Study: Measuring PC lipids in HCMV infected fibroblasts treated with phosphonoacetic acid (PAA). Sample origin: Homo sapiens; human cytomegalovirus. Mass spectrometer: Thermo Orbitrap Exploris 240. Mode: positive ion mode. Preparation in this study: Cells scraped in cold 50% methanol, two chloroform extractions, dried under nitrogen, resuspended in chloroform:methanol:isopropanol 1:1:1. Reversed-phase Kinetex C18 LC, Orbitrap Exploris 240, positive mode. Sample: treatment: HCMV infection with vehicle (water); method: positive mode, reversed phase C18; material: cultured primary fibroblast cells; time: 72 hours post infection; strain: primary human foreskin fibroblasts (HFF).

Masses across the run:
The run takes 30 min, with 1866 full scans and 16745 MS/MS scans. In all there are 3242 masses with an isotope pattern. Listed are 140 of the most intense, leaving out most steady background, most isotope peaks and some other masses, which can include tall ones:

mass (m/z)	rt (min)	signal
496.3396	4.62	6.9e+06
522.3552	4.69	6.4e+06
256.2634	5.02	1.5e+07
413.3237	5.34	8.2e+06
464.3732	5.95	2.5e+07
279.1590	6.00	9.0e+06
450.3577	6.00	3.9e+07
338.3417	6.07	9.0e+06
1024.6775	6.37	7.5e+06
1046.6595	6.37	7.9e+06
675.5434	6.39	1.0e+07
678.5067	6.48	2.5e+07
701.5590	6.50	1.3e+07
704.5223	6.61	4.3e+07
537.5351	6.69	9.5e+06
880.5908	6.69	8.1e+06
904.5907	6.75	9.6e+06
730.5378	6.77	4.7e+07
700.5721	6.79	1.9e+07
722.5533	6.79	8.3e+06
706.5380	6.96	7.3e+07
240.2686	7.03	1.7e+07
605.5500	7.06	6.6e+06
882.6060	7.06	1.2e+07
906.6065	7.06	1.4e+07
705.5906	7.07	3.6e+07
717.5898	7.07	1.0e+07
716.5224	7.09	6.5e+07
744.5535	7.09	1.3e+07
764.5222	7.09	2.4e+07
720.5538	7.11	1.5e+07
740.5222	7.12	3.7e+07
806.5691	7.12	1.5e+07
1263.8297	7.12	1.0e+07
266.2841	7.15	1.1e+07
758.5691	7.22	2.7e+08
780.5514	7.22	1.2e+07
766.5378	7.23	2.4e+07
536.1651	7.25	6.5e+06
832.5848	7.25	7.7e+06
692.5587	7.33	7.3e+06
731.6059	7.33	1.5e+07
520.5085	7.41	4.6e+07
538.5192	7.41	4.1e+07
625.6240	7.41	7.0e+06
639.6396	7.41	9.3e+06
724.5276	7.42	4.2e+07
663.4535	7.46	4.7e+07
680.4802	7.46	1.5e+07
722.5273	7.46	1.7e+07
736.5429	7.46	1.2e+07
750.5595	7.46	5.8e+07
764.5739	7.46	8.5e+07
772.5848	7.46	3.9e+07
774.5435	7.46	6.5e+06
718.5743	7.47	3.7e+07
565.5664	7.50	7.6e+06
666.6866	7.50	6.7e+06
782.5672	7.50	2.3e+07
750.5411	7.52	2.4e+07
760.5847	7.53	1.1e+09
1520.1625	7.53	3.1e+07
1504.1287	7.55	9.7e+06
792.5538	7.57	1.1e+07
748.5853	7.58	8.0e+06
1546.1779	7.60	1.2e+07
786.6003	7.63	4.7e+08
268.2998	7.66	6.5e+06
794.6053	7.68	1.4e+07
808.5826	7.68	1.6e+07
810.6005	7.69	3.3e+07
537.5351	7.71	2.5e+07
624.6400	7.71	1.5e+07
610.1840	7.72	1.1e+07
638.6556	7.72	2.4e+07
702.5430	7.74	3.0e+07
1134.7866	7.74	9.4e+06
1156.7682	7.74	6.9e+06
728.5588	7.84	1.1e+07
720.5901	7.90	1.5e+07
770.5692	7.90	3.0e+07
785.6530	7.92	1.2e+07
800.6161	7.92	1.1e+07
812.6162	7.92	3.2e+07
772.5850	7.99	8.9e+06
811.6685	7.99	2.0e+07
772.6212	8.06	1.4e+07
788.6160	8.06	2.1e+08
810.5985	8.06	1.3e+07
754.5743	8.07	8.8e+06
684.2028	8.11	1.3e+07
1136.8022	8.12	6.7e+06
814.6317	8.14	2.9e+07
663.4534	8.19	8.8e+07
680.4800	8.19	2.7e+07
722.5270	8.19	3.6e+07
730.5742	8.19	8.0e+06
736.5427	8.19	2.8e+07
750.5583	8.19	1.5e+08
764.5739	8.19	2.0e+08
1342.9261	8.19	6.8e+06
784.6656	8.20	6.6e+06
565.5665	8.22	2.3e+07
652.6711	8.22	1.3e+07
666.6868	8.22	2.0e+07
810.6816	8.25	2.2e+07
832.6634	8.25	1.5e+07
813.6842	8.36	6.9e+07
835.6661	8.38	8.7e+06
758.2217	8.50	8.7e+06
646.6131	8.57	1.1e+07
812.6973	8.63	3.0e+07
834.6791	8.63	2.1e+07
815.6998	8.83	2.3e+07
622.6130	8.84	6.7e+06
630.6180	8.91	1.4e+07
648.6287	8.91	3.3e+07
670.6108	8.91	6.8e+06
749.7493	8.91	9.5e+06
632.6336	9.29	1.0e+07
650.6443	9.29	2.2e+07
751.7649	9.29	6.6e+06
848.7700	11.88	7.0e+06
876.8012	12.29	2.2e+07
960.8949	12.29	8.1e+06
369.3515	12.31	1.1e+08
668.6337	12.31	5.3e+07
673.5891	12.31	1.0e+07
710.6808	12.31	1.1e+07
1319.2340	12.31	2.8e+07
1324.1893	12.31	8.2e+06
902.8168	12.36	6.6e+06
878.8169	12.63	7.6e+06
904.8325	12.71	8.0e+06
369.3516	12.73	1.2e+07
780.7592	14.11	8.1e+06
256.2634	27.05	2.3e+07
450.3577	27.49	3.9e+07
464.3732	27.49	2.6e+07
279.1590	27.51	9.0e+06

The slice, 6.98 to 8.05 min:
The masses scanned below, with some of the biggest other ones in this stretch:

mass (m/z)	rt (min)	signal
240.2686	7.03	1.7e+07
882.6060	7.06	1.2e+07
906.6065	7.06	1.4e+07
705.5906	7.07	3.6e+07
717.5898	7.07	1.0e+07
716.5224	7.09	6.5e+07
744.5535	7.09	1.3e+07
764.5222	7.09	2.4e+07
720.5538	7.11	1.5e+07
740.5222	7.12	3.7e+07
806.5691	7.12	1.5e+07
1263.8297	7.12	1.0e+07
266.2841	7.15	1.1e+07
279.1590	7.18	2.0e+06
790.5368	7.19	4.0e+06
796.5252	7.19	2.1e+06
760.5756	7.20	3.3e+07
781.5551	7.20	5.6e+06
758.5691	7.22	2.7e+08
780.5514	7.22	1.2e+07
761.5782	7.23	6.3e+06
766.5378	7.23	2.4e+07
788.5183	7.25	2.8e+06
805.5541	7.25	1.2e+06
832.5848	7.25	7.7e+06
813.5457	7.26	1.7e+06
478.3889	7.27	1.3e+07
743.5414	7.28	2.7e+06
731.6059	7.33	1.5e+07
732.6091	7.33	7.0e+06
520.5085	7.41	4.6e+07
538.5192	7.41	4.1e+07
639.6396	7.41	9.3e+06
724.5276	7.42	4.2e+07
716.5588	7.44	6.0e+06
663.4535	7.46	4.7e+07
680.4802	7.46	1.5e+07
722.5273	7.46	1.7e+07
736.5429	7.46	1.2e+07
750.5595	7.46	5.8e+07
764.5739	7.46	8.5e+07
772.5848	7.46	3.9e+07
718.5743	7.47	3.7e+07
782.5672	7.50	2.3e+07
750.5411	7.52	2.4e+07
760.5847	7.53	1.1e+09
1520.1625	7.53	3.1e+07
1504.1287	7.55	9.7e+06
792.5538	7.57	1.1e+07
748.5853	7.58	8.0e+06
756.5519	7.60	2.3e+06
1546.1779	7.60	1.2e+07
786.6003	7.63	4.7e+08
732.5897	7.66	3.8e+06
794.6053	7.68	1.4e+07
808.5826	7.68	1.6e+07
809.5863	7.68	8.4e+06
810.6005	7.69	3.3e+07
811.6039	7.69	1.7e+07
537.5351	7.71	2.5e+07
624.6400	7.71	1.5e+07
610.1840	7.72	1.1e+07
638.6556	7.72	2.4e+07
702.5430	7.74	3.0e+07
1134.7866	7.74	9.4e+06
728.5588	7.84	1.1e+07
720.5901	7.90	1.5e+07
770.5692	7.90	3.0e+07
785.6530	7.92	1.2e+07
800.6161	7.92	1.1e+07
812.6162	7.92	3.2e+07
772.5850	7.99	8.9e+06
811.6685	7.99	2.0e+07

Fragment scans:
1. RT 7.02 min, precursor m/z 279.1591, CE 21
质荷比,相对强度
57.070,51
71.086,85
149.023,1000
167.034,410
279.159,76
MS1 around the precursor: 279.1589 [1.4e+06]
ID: [M+H]+ of C16H22O4; best candidate, uncertain: MEHP, CCCCC(CC)COC(=O)c1ccccc1C(=O)O. (p = 0.67). Class: Benzene and substituted derivatives.
Peaks:
- 279.159: precursor
- 167.034: C8H7O4+ loss of C8H16
- 149.023: C8H5O3+ loss of C8H18O
- 71.086: C5H11+
- 57.070: C4H9+
Structure candidates for C16H22O4 [M+H]+, most likely first:
- MEHP, CCCCC(CC)COC(=O)c1ccccc1C(=O)O 0.67
- Octyl hydrogen phthalate, CCCCCCCCOC(=O)c1ccccc1C(=O)O 0.04
- not listed 0.29

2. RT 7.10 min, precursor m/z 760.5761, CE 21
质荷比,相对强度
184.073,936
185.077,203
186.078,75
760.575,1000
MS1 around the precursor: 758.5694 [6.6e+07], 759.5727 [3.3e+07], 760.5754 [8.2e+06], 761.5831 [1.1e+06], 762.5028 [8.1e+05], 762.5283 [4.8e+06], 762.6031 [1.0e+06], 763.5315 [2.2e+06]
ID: Probably PC 34:2, C42H80NO8P, as [M+H]+. What was isolated is the M+2 isotope of that ion. (p = 0.90)

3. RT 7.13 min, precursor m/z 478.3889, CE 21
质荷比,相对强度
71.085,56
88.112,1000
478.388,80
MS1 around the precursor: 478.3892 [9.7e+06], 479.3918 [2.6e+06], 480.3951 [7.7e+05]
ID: Ion formula probably C29H52NO4+. (p = 0.78).
Peaks:
- 478.388: precursor
- 88.112: C5H14N+
- 71.085: C5H11+

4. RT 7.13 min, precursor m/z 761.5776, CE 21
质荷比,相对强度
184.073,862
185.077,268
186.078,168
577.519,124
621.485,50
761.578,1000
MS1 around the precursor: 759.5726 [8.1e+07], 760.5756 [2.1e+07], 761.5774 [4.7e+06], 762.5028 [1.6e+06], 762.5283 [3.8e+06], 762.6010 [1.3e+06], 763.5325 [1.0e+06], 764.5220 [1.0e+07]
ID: Ion formula probably C41H82N2O8P+. This ion alone may not settle the call. (p = 0.72).
Peaks:
- 761.578: precursor
- 621.485: C34H70O7P+ loss of C7H12N2O
- 577.519: C37H69O4+ loss of C4H13N2O4P
- 184.073: C5H15NO4P+

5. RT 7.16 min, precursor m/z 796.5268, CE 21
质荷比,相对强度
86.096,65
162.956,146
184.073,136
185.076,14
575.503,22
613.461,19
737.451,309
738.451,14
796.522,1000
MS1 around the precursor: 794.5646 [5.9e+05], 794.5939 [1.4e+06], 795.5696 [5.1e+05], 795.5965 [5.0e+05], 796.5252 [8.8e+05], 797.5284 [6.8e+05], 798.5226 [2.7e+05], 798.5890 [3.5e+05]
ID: Ion formula probably C42H80KNO8P+. (p = 0.50). Class: Glycerophospholipids.
Peaks:
- 796.522: precursor
- 737.451: C39H71KO8P+ loss of C3H9N
- 575.503: C37H67O4+
- 162.956: C2H5KO4P+
- 86.096: C5H12N+

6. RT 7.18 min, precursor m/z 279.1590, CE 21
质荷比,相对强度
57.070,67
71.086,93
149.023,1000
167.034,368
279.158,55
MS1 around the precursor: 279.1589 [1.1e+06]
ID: [M+H]+ of C16H22O4; best candidate, uncertain: MEHP, CCCCC(CC)COC(=O)c1ccccc1C(=O)O. (p = 0.67). Class: Benzene and substituted derivatives.
Peaks:
- 279.158: precursor
- 167.034: C8H7O4+ loss of C8H16
- 149.023: C8H5O3+ loss of C8H18O
- 71.086: C5H11+
- 57.070: C4H9+
Structure candidates for C16H22O4 [M+H]+, most likely first:
- MEHP, CCCCC(CC)COC(=O)c1ccccc1C(=O)O 0.67
- Octyl hydrogen phthalate, CCCCCCCCOC(=O)c1ccccc1C(=O)O 0.04
- not listed 0.29

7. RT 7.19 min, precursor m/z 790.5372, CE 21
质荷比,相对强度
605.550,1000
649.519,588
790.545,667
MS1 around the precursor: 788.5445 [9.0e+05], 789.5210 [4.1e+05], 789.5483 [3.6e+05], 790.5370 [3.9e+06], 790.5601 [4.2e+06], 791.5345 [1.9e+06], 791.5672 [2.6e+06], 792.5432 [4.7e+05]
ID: Precursor loses C2H8NO4P to 649.519. The spectrum may be mixed.

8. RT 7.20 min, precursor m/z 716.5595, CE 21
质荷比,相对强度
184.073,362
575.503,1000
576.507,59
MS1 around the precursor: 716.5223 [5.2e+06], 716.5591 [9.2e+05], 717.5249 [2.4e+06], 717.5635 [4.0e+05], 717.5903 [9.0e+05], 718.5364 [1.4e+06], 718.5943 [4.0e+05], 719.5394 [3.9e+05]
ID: C40H79NO7P+; most likely C40H78NO7P as [M+H]+. No structure assigned. (p = 0.88) Class: Glycerophospholipids. This scan alone may not settle the call. The spectrum may be mixed.
Peaks:
- 575.503: C37H67O4+
- 184.073: C5H15NO4P+

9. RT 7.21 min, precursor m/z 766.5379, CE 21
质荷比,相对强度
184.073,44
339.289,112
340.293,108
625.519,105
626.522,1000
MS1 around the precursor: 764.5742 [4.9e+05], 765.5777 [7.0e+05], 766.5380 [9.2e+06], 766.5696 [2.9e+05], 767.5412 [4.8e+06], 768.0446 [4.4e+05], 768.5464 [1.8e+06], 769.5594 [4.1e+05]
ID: Composition C43H77NO8P+; not identified further.

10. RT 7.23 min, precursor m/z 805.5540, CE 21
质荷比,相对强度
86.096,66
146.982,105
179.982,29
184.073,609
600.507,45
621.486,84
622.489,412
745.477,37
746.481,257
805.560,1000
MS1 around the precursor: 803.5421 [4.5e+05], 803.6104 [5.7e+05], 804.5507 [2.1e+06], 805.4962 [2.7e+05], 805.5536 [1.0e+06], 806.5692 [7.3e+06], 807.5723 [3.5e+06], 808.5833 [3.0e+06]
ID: Composition C44H80NNaO8P+; not identified further. (p = 0.97) Class: Glycerophospholipids. What was isolated is the M+1 isotope of that ion.

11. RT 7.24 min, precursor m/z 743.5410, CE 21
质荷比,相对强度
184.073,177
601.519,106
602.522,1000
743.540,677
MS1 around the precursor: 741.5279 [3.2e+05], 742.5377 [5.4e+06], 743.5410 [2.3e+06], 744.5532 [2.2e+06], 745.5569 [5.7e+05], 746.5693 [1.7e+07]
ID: Composition C41H77NO8P+; not identified further. What was isolated is the M+1 isotope of that ion.

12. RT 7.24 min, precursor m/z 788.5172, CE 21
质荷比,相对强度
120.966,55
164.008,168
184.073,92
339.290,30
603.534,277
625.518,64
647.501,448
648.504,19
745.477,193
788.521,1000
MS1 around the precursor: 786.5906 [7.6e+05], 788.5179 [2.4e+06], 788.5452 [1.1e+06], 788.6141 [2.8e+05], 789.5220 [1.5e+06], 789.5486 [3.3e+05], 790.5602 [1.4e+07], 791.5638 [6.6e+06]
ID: Ion formula probably C43H76NNaO8P+. (p = 0.84). Class: Glycerophospholipids.
Peaks:
- 788.521: precursor
- 745.477: C41H71NaO8P+ loss of C2H5N
- 647.501: C41H68NaO4+ loss of C2H8NO4P
- 603.534: C39H71O4+ loss of C4H5NNaO4P
- 339.290: C21H39O3+
- 164.008: C2H8NNaO4P+

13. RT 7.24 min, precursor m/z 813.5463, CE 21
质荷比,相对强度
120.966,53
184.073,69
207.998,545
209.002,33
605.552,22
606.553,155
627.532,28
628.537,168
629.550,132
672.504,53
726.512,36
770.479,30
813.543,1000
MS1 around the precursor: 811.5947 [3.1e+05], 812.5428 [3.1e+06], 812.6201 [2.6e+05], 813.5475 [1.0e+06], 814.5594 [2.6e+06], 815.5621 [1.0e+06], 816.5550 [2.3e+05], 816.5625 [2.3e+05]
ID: Probably PS 38:4, C44H78NO10P, as [M+H]+. What was isolated is the M+1 isotope of that ion. (p = 0.89)

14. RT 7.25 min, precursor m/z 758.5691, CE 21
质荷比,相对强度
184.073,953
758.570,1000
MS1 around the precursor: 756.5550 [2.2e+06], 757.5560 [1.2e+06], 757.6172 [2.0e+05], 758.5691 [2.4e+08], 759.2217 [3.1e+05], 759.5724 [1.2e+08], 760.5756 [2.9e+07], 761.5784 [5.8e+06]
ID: Elutes with scan 5, and together they fit one molecule, C42H80NO8P, as [M+K]+ there and [M+H]+ here. The ion is then C42H81NO8P+.
Peaks:
- 758.570: precursor
- 184.073: C5H15NO4P+

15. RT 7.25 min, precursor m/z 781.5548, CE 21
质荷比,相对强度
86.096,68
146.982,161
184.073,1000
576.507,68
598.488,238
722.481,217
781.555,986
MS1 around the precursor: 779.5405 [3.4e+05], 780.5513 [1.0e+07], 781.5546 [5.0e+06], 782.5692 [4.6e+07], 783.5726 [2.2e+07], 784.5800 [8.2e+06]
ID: Composition C42H80NNaO8P+; not identified further. (p = 0.97) Class: Glycerophospholipids. What was isolated is the M+1 isotope of that ion.

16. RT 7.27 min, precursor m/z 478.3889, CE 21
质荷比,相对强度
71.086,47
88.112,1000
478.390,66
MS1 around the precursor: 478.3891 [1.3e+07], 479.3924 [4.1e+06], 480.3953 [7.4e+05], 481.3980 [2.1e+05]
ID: Ion formula probably C29H52NO4+. (p = 0.78).
Peaks:
- 478.390: precursor
- 88.112: C5H14N+
- 71.086: C5H11+

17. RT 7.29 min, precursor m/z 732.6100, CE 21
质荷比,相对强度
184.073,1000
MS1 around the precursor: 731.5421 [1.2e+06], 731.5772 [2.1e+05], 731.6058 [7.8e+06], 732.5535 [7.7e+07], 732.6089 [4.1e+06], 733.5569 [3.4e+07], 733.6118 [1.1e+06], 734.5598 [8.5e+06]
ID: Composition C41H84N2O6P+; not identified further. (p = 0.97) Class: Sphingolipids. What was isolated is the M+1 isotope of that ion. The spectrum may be mixed.

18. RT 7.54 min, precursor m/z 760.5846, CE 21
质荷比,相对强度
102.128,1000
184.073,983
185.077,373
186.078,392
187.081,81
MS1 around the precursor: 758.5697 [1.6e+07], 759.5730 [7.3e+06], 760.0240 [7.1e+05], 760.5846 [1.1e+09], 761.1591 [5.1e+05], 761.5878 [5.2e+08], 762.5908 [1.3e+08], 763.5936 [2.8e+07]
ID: phosphatidylcholine; PC 34:1; C42H82NO8P; [M+H]+.
Peaks:
- 184.073: C5H15NO4P+
- 102.128: C6H16N+

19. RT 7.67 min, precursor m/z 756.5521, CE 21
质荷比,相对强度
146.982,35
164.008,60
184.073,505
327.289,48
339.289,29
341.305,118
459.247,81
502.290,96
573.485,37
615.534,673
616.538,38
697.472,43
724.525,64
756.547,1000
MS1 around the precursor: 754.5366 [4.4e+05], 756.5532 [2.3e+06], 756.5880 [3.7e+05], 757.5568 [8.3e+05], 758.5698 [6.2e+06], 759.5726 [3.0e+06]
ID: Precursor loses C2H8NO4P to 615.534. Candidate ion formulas, none certain: C40H80NNaO8P+ 0.46.

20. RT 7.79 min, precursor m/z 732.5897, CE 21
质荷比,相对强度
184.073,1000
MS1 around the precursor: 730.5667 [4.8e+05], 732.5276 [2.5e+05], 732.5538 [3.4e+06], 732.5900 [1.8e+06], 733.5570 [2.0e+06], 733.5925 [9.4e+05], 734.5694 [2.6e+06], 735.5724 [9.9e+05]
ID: [M+H]+ of PC O-33:1, C41H82NO7P. (p = 0.99).
Peaks:
- 184.073: C5H15NO4P+

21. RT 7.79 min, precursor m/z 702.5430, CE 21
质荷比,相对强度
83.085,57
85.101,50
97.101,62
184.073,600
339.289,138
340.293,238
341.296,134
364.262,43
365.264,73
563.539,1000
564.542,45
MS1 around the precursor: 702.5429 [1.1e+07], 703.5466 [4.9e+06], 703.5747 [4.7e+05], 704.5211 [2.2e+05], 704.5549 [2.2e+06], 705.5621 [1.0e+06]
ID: Composition C39H77NO7P+; not identified further. (p = 0.94). Class: Glycerophospholipids.
Peaks:
- 563.539: C37H71O3+ loss of C2H6NO4P
- 364.262: C18H39NO4P+
- 339.289: C21H39O3+
- 184.073: C5H15NO4P+
- 97.101: C7H13+
- 85.101: C6H13+
- 83.085: C6H11+

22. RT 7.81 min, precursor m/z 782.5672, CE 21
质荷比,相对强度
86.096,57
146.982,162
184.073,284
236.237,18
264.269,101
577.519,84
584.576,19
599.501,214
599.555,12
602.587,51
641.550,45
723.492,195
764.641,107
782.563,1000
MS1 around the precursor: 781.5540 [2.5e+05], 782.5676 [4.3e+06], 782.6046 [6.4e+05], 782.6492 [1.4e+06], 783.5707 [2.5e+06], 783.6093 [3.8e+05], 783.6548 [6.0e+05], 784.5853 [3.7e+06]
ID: This mass peaks at the same time as that of scan 18, and the two masses fit one molecule, C42H82NO8P, as [M+H]+ there and [M+Na]+ here. So this ion is probably C42H82NNaO8P+.
Peaks:
- 782.563: precursor
- 723.492: C39H73NaO8P+ loss of C3H9N
- 602.587: C40H76NO2+ loss of C2H6NaO6P
- 599.501: C37H68NaO4+ loss of C5H14NO4P
- 584.576: C40H74NO+
- 577.519: C37H69O4+
- 264.269: C18H34N+
- 236.237: C16H30N+
- 146.982: C2H5NaO4P+
- 86.096: C5H12N+

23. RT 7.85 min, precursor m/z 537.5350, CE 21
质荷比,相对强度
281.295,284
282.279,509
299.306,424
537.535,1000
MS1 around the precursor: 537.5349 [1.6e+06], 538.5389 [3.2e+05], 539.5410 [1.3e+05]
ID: Composition C34H69N2O2+; not identified further. (p = 1.00). Class: Fatty Acyls.
Peaks:
- 537.535: precursor
- 299.306: C18H39N2O+
- 282.279: C18H36NO+
- 281.295: C18H37N2+

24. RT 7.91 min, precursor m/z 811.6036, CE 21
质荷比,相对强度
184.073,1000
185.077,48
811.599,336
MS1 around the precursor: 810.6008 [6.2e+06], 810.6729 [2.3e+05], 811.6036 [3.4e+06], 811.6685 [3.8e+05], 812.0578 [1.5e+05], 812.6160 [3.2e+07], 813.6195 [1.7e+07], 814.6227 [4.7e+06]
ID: [M+H]+ of PC 38:4, C46H84NO8P. What was isolated is the M+1 isotope of that ion. (p = 0.91)

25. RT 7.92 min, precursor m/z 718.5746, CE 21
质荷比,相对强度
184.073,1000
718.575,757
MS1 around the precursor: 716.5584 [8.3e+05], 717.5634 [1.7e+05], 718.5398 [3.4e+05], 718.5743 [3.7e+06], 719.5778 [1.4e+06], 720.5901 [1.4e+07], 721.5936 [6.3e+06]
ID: C40H81NO7P+; most likely C40H80NO7P as [M+H]+. No structure assigned. (p = 0.94). Class: Glycerophospholipids.
Peaks:
- 718.575: precursor
- 184.073: C5H15NO4P+

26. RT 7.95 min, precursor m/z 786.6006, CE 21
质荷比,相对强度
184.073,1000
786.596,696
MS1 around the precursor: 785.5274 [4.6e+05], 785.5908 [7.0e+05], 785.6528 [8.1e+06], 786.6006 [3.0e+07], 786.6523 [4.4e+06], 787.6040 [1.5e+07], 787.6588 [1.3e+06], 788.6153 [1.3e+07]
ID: Composition C44H85NO8P+; not identified further. (p = 1.00). Class: Glycerophospholipids.
Peaks:
- 786.596: precursor
- 184.073: C5H15NO4P+

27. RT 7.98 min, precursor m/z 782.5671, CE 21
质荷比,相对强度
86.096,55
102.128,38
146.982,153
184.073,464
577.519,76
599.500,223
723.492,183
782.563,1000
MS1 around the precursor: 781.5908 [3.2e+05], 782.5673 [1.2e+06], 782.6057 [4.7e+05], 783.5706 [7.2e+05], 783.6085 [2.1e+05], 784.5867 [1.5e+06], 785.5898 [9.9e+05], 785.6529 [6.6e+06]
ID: This mass peaks at the same time as that of scan 18, and together they fit one molecule, C42H82NO8P, as [M+H]+ there and [M+Na]+ here. That would make the ion C42H82NNaO8P+.
Peaks:
- 782.563: precursor
- 723.492: C39H73NaO8P+ loss of C3H9N
- 599.500: C37H68NaO4+ loss of C5H14NO4P
- 577.519: C37H69O4+
- 146.982: C2H5NaO4P+
- 102.128: C6H16N+
- 86.096: C5H12N+

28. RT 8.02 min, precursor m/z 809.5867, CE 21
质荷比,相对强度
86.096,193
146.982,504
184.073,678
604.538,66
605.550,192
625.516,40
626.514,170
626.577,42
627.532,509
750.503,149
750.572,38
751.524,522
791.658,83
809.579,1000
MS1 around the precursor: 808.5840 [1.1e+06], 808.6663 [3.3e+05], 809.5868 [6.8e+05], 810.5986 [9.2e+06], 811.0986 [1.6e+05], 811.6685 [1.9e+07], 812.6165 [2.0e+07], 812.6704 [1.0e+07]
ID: Ion formula probably C44H84NNaO8P+. (p = 0.67) Class: Glycerophospholipids. What was isolated is the M+1 isotope of that ion.

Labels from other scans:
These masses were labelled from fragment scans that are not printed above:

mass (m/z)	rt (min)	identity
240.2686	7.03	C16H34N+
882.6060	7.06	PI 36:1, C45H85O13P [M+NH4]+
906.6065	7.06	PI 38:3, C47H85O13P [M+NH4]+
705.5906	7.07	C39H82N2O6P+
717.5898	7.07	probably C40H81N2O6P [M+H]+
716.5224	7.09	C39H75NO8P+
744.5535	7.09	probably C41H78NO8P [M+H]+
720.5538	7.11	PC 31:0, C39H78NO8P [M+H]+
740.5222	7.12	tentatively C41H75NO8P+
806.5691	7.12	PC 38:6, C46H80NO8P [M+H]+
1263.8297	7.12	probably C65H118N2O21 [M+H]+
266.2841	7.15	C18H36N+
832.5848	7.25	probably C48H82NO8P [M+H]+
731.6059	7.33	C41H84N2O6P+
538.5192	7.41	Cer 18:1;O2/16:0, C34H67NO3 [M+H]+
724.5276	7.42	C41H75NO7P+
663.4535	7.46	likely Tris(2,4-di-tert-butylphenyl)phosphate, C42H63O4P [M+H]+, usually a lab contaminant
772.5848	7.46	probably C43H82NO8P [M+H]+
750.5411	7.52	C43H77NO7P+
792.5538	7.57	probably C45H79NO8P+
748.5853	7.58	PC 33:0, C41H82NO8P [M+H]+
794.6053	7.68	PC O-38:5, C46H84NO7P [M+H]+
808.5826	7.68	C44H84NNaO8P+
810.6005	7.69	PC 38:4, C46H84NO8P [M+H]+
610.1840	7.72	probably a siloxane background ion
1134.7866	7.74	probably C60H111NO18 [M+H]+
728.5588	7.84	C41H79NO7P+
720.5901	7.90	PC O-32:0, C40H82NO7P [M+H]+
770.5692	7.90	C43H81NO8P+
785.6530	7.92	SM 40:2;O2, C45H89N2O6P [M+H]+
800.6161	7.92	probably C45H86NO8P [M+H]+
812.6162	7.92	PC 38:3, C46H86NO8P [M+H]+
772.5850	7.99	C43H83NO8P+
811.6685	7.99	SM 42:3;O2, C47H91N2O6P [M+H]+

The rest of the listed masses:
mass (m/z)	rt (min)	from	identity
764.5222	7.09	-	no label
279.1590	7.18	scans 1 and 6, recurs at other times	tentatively MEHP, C16H22O4 [M+H]+, usually a lab contaminant (perhaps background, or a peak's tail)
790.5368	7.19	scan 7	no label
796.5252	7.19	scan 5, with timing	probably [M+K]+ of the molecule that gives 758.5691 (C42H80NO8P)
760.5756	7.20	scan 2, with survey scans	probably an isotope peak of 758.5691
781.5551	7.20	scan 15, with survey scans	probably an isotope peak of 780.5514
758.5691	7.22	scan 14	probably C42H80NO8P [M+H]+
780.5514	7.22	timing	probably [M+Na]+ of the molecule that gives 758.5691 (C42H80NO8P)
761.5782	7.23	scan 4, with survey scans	probably an isotope peak of 758.5691, and not the ion that its scan alone suggests
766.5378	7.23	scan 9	probably C43H77NO8P+
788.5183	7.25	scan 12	tentatively C43H76NNaO8P+
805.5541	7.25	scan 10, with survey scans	probably an isotope peak of 804.5505
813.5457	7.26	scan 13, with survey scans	probably an isotope peak of 812.5418
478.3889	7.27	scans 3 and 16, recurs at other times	tentatively C29H52NO4+ (perhaps background, or a peak's tail)
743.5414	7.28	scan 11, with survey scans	probably an isotope peak of 742.5379
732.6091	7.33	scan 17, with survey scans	probably an isotope peak of 731.6059
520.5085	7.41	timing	probably [M+H-H2O]+ of the molecule that gives 538.5192 (Cer 18:1;O2/16:0)
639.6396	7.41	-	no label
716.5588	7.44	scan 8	probably C40H78NO7P [M+H]+ (the spectrum may be mixed)
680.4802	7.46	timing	probably [M+NH4]+ of the molecule that gives 663.4535 (likely Tris(2,4-di-tert-butylphenyl)phosphate), usually a lab contaminant
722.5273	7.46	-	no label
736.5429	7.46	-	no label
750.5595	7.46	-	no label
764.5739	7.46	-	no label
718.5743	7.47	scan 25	probably C40H80NO7P [M+H]+
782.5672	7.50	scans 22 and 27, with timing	probably [M+Na]+ of the molecule that gives 760.5847 (PC 34:1)
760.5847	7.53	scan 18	PC 34:1, C42H82NO8P [M+H]+
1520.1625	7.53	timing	probably [2M+H]+ of the molecule that gives 760.5847 (PC 34:1)
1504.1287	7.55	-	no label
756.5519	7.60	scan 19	no label
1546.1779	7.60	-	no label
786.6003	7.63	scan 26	C44H85NO8P+
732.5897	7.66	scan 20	PC O-33:1, C41H82NO7P [M+H]+
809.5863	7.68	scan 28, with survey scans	probably an isotope peak of 808.5826
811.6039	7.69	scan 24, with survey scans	probably an isotope peak of 810.6005
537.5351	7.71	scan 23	C34H69N2O2+
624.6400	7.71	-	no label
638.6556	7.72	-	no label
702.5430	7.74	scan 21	C39H77NO7P+

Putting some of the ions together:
- At 7.22 min, 3 masses probably come from one molecule, C42H80NO8P: 758.5691 [M+H]+, 780.5514 [M+Na]+ and 796.5252 [M+K]+.
- At 7.41 min, 2 masses probably come from one molecule, Cer 18:1;O2/16:0 (C34H67NO3): 538.5192 [M+H]+ and 520.5085 [M+H-H2O]+.
- At 7.46 min, 2 masses probably come from one molecule, likely Tris(2,4-di-tert-butylphenyl)phosphate (C42H63O4P), usually a lab contaminant: 663.4535 [M+H]+ and 680.4802 [M+NH4]+.
- At 7.53 min, 3 masses probably come from one molecule, PC 34:1 (C42H82NO8P): 760.5847 [M+H]+, 782.5672 [M+Na]+ and 1520.1625 [2M+H]+.